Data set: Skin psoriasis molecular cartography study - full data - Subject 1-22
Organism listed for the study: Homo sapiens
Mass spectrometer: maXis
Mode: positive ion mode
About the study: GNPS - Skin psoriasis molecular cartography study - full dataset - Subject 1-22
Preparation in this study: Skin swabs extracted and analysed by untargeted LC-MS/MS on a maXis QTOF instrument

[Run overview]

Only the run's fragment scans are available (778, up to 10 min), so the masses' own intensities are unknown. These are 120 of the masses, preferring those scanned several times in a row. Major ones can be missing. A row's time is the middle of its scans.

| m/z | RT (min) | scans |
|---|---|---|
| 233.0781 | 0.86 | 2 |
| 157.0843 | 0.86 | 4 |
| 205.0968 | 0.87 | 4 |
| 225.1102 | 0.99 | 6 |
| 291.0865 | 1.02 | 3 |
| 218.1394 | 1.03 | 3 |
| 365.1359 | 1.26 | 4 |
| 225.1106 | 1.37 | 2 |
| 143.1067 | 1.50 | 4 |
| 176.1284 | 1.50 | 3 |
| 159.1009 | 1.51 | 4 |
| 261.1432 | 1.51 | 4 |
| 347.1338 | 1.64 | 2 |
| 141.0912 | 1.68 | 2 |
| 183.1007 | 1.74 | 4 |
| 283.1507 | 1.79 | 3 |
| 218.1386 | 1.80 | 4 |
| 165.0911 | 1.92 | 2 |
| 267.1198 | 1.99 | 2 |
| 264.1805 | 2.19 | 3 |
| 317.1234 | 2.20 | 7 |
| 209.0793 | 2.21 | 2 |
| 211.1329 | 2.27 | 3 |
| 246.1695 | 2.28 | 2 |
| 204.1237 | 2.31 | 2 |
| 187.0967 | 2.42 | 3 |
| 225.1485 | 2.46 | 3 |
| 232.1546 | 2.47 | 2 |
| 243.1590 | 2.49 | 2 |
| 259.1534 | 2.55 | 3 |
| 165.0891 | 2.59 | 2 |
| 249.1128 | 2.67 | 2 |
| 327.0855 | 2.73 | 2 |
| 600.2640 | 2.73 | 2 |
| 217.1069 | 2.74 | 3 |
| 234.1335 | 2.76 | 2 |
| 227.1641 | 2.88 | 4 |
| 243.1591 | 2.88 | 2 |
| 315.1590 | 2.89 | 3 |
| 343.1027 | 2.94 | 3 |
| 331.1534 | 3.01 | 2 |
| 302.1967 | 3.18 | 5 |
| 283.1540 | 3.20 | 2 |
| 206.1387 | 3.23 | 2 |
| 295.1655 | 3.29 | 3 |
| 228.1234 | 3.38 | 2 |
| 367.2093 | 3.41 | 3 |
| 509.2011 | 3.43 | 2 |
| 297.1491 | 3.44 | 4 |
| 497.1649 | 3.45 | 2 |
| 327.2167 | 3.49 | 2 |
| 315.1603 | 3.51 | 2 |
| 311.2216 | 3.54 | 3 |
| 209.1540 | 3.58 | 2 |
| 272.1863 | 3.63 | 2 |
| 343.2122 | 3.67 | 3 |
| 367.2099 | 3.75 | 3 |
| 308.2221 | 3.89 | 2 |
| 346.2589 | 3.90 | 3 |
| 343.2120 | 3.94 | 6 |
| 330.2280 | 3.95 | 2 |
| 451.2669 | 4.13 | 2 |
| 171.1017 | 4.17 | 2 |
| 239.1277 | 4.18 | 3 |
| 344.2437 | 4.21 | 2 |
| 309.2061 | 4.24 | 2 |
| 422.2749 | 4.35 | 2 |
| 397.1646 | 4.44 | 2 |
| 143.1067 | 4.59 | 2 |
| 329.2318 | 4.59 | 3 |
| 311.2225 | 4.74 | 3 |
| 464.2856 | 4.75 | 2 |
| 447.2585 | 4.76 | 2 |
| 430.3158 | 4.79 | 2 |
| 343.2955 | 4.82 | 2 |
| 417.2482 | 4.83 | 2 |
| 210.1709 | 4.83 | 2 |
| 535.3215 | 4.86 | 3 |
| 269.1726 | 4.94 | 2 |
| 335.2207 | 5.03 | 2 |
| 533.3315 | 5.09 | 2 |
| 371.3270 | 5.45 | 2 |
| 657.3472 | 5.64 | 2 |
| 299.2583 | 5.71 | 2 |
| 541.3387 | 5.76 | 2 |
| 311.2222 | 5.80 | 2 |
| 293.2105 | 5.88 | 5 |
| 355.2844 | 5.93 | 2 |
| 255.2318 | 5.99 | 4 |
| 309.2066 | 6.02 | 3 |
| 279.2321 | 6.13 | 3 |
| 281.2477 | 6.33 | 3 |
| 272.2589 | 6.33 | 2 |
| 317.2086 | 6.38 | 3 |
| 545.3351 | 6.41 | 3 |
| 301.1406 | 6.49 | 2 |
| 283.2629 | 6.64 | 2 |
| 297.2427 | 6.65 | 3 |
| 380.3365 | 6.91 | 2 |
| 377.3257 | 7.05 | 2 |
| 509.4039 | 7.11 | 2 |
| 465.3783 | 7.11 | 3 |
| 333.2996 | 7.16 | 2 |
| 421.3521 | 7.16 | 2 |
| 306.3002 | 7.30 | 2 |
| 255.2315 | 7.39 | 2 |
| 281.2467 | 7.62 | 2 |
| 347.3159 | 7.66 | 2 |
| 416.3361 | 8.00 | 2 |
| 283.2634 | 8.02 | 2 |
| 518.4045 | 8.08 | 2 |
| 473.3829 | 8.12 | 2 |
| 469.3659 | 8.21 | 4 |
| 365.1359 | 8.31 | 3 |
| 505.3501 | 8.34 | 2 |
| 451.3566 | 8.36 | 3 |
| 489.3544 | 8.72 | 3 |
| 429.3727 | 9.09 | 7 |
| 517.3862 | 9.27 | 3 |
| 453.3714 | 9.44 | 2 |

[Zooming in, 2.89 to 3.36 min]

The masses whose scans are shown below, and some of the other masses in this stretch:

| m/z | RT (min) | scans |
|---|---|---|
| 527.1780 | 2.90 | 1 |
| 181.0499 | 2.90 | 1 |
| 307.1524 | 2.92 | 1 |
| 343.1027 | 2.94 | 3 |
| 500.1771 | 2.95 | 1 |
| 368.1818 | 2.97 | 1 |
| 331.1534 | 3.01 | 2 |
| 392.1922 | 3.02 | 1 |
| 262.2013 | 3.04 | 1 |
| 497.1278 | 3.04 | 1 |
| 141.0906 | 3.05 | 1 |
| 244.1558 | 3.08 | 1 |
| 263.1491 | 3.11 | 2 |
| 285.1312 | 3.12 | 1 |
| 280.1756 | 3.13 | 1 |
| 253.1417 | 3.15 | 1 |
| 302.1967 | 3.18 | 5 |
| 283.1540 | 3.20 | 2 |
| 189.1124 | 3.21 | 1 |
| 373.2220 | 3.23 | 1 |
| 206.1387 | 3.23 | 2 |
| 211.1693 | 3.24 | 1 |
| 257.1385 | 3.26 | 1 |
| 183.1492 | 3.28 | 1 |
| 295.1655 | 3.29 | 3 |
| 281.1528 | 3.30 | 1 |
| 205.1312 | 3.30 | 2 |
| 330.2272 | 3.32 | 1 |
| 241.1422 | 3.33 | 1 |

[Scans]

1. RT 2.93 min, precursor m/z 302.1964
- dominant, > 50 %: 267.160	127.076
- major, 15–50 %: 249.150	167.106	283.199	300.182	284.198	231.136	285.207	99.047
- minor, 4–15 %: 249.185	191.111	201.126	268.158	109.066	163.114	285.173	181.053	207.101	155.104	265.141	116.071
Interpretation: Ion formula C15H28NO5+; adduct and structure open. (p = 0.98).
Peak formulas, by exact mass:
- 116.071 C5H10NO2+
- 127.076 C7H11O2+
- 167.106 C10H15O2+
- 201.126 C14H17O+
- 207.101 C12H15O3+
- 231.136 C15H19O2+
- 249.150 C15H21O3+
- 267.160 C15H23O4+

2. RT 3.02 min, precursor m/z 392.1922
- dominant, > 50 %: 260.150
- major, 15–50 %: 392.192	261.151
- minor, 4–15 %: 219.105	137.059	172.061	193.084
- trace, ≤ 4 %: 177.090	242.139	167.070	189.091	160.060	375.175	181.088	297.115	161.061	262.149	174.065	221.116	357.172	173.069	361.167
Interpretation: Probably not a sample metabolite as such: magnesium adduct ion, MgC16H33N2O5Cl+. (p = 0.54)

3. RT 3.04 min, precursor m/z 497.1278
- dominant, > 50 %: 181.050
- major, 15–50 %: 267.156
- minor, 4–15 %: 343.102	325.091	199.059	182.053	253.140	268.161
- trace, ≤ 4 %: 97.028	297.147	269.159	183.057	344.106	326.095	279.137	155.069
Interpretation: Likely formula C22H24O13 ([M+H]+, ion C22H25O13+). (p = 0.99). Class: Tannins.
Chance of each structure for C22H24O13 [M+H]+:
- COc1cc(C(=O)OCC2OC(Oc3ccc(O)c(C(=O)O)c3)C(O)C(O)C2O)cc(OC)c1O (0.24)
- something else (0.76)
Peak formulas, by exact mass:
- 181.050 C9H9O4+
- 199.059 C9H11O5+
- 325.091 C15H17O8+
- 343.102 C15H19O9+

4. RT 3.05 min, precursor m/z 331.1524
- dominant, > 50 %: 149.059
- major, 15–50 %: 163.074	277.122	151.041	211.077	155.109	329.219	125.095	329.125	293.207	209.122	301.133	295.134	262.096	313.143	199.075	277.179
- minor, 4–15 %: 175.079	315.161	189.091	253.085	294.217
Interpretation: Ion formula probably C19H23O5+. (p = 0.63).
Peak formulas, by exact mass:
- 125.095 C8H13O+
- 149.059 C9H9O2+
- 163.074 C10H11O2+
- 189.091 C12H13O2+
- 199.075 C13H11O2+
- 211.077 C14H11O2+
- 253.085 C16H13O3+
- 277.122 C19H17O2+
- 295.134 C19H19O3+
- 313.143 C19H21O4+

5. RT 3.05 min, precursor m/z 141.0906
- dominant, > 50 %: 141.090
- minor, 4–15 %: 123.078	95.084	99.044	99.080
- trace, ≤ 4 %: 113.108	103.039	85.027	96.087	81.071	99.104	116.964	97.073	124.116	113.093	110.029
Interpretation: Likely formula C8H12O2 ([M+H]+, ion C8H13O2+).

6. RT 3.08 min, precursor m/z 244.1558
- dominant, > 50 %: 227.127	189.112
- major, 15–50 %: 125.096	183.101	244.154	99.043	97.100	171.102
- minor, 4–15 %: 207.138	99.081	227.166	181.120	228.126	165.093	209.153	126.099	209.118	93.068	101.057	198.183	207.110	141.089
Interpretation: Fragments with one fitting formula: 97.100 C7H13+. Tentative formulas, best first: C12H22NO4+ 0.48.

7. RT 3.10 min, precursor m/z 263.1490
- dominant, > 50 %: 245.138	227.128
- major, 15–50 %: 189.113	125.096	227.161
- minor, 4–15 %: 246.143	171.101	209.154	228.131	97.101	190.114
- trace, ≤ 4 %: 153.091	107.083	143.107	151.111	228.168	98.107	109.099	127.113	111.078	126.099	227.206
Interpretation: Tentatively the lipid MG 9:1;O2 (C12H22O6, [M+H]+). (p = 0.51).
Peak formulas, by exact mass:
- 97.101 C7H13+
- 125.096 C8H13O+
- 171.101 C9H15O3+
- 189.113 C9H17O4+
- 227.128 C12H19O4+
- 245.138 C12H21O5+

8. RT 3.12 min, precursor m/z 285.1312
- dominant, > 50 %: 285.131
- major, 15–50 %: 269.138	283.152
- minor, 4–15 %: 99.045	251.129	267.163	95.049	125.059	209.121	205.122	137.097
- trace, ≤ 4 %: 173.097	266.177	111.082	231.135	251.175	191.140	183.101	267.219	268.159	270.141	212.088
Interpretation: Comes out with scan 7, and the two masses fit one molecule, C12H22O6, as [M+H]+ there and [M+Na]+ here. That would make the ion C12H22NaO6+.

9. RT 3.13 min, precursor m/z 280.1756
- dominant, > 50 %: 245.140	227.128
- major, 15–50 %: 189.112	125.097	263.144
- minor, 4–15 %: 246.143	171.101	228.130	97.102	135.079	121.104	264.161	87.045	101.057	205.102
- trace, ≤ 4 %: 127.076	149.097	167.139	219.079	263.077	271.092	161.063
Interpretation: Elutes with scan 7, and the two masses fit one molecule, C12H22O6, as [M+H]+ there and [M+NH4]+ here. Level 3: C12H22O6 | [M+NH4]+ | MG 9:1;O2 or isomer. Only the carbons, unsaturation and extra oxygens of the chain are known. Belongs to monoacylglycerol.
Peak formulas, by exact mass:
- 135.079 C9H11O+
- 171.101 C9H15O3+
- 227.128 C12H19O4+
- 245.140 C12H21O5+

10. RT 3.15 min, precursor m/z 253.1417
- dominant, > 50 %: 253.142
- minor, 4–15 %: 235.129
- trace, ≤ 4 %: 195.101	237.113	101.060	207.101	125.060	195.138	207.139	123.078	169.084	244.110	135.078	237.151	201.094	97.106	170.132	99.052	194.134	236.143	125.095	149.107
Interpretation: Ion formula probably C12H22NaO4+. A better scan would help confirm this.

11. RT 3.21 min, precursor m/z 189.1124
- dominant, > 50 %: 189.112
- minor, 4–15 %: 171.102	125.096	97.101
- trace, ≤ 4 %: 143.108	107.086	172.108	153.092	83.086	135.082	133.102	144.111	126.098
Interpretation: Level 2: Azelaic acid | C9H16O4 | [M+H]+ | O=C(O)CCCCCCCC(=O)O. Class: Lipids and lipid-like molecules / Fatty Acyls.
Peak formulas, by exact mass:
- 83.086 C6H11+
- 97.101 C7H13+
- 107.086 C8H11+
- 125.096 C8H13O+
- 143.108 C8H15O2+
- 153.092 C9H13O2+
- 171.102 C9H15O3+
- 189.112 C9H17O4+ (precursor)

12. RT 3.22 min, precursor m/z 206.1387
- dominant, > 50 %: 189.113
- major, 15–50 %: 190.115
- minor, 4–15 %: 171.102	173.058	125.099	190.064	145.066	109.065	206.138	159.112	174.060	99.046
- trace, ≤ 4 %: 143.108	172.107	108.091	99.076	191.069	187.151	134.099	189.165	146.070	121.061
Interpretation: Comes out with scan 11, and the two masses fit one molecule, C9H16O4, as [M+H]+ there and [M+NH4]+ here. [M+NH4]+ of C9H16O4; best candidate, uncertain: Azelaic acid, O=C(O)CCCCCCCC(=O)O. A better scan would help confirm this. (p = 0.61).
Chance of each structure for C9H16O4 [M+NH4]+:
- Azelaic acid, O=C(O)CCCCCCCC(=O)O (0.61)
- Nonate, CCCCCC(CC(=O)O)C(=O)O (0.03)
- something else (0.36)
Peak formulas, by exact mass:
- 109.065 C7H9O+
- 171.102 C9H15O3+
- 189.113 C9H17O4+
- 206.138 C9H20NO4+ (precursor)

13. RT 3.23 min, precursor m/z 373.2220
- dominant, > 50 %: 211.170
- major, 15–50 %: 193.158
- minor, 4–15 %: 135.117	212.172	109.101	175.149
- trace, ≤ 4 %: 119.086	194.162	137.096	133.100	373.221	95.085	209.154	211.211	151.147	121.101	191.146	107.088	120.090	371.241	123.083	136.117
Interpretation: Tentatively CC1=C(CCC(C)OC2OC(CO)C(O)C(O)C2O)C(C)(C)CC(=O)C1 or a related isomer (C19H32O7, [M+H]+). (p = 0.56). Class: Fatty Acyls.
Peak formulas, by exact mass:
- 109.101 C8H13+
- 135.117 C10H15+
- 175.149 C13H19+
- 193.158 C13H21O+
- 211.170 C13H23O2+
- 373.221 C19H33O7+ (precursor)

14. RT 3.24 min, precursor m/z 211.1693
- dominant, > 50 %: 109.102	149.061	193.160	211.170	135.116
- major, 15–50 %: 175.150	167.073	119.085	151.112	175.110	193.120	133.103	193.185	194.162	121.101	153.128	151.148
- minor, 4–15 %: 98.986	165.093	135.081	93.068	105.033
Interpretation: Ion formula C13H23O2+; adduct and structure open. A better scan would help confirm this.

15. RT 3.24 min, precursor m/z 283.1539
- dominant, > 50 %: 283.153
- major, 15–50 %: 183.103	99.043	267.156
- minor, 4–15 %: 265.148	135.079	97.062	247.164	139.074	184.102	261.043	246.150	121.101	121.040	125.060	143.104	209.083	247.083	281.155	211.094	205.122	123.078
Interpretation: Likely formula C15H22O5 ([M+H]+, ion C15H23O5+).

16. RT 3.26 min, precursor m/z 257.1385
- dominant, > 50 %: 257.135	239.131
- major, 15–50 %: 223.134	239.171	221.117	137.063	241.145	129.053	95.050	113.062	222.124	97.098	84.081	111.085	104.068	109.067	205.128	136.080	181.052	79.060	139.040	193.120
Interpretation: Neutral losses: 2 H2O to 221.117. Fragments with one fitting formula: 84.081 C5H10N+. Commonly read as 84.081 (lysine or pipecolate immonium), though other structures fit.

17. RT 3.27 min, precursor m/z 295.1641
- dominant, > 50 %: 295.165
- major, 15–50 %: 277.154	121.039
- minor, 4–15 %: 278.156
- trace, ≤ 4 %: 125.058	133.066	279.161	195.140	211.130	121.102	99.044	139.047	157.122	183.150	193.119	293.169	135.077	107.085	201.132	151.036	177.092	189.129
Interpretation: Ion formula probably C15H23N2O4+. A better scan would help confirm this. (p = 0.71).
Peak formulas, by exact mass:
- 99.044 C5H7O2+
- 107.085 C8H11+
- 121.039 C6H5N2O+
- 121.102 C9H13+
- 133.066 C9H9O+
- 135.077 C4H11N2O3+
- 157.122 C9H17O2+
- 183.150 C10H19N2O+
- 193.119 C7H17N2O4+
- 277.154 C15H21N2O3+
- 295.165 C15H23N2O4+ (precursor)

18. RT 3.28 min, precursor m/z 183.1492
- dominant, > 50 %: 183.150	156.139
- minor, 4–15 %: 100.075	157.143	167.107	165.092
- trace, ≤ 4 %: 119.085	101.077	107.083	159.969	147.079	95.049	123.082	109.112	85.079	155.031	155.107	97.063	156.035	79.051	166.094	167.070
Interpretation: Ion formula C10H19N2O+; adduct and structure open. A better scan would help confirm this. (p = 0.95).
Peak formulas, by exact mass:
- 100.075 C5H10NO+
- 156.139 C9H18NO+
- 183.150 C10H19N2O+ (precursor)

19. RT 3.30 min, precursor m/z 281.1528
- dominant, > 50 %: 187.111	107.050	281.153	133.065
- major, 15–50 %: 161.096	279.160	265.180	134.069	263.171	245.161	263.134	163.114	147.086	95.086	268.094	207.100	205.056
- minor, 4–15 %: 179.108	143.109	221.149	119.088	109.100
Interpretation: Likely formula C19H20O2 ([M+H]+, ion C19H21O2+).

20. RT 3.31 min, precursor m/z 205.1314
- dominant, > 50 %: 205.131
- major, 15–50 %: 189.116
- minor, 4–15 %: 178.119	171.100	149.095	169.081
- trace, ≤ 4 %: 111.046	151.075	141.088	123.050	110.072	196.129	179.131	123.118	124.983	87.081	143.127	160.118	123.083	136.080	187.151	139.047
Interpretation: Ion formula probably C10H18N2NaO+. A better scan would help confirm this.

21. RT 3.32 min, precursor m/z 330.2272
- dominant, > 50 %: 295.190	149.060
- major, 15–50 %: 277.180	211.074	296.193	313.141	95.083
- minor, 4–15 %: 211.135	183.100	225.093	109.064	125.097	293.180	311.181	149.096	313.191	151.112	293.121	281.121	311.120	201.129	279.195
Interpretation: Ion formula C17H32NO5+; adduct and structure open. (p = 0.96).
Peak formulas, by exact mass:
- 109.064 C7H9O+
- 125.097 C8H13O+
- 149.060 C9H9O2+
- 149.096 C10H13O+
- 151.112 C10H15O+
- 211.135 C15H17N+•
- 277.180 C17H25O3+
- 295.190 C17H27O4+

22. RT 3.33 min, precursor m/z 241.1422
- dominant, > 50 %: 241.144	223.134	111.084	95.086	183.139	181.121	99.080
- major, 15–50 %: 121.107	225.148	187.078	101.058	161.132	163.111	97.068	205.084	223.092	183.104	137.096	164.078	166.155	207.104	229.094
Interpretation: Ion formula probably C13H21O4+.

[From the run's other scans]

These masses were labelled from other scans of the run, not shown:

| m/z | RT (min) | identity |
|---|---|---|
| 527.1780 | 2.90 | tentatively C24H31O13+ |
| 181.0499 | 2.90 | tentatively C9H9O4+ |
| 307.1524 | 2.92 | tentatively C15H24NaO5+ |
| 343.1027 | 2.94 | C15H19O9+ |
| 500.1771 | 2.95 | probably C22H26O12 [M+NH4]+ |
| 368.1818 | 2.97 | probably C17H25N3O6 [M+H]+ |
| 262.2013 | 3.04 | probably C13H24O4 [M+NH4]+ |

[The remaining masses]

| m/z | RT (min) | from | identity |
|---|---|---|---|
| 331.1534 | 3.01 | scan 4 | tentatively C19H23O5+ |
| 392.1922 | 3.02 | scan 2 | probably a magnesium adduct ion |
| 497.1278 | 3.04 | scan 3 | probably C22H24O13 [M+H]+ |
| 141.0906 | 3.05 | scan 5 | probably C8H12O2 [M+H]+ |
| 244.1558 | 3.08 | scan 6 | unknown |
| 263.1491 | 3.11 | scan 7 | tentatively MG 9:1;O2, C12H22O6 [M+H]+ |
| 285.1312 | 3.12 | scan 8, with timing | probably [M+Na]+ of the molecule that gives 263.1491 (tentatively MG 9:1;O2) |
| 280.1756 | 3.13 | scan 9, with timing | probably [M+NH4]+ of the molecule that gives 263.1491 (tentatively MG 9:1;O2) |
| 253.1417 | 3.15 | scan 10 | tentatively C12H22NaO4+ |
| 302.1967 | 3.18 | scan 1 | C15H28NO5+ |
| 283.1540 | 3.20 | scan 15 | probably C15H22O5 [M+H]+ |
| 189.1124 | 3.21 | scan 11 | putatively Azelaic acid, C9H16O4 [M+H]+ |
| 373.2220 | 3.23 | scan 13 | tentatively CC1=C(CCC(C)OC2OC(CO)C(O)C(O)C2O)C(C)(C)CC(=O)C1 or an isomer, C19H32O7 [M+H]+ |
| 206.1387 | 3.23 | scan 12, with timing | probably [M+NH4]+ of the molecule that gives 189.1124 (putatively Azelaic acid) |
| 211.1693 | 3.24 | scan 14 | probably C13H23O2+ |
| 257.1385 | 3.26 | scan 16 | unknown |
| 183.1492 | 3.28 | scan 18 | probably C10H19N2O+ |
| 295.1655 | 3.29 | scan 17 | tentatively C15H23N2O4+ |
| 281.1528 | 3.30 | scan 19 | probably C19H20O2 [M+H]+ |
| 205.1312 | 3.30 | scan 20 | tentatively C10H18N2NaO+ |
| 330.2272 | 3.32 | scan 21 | C17H32NO5+ |
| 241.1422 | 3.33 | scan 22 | tentatively C13H21O4+ |

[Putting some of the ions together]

- At 3.11 min, 3 masses probably come from one molecule, tentatively MG 9:1;O2 (C12H22O6): 263.1491 [M+H]+, 285.1312 [M+Na]+ and 280.1756 [M+NH4]+.
- At 3.21 min, 2 masses probably come from one molecule, putatively Azelaic acid (C9H16O4): 189.1124 [M+H]+ and 206.1387 [M+NH4]+.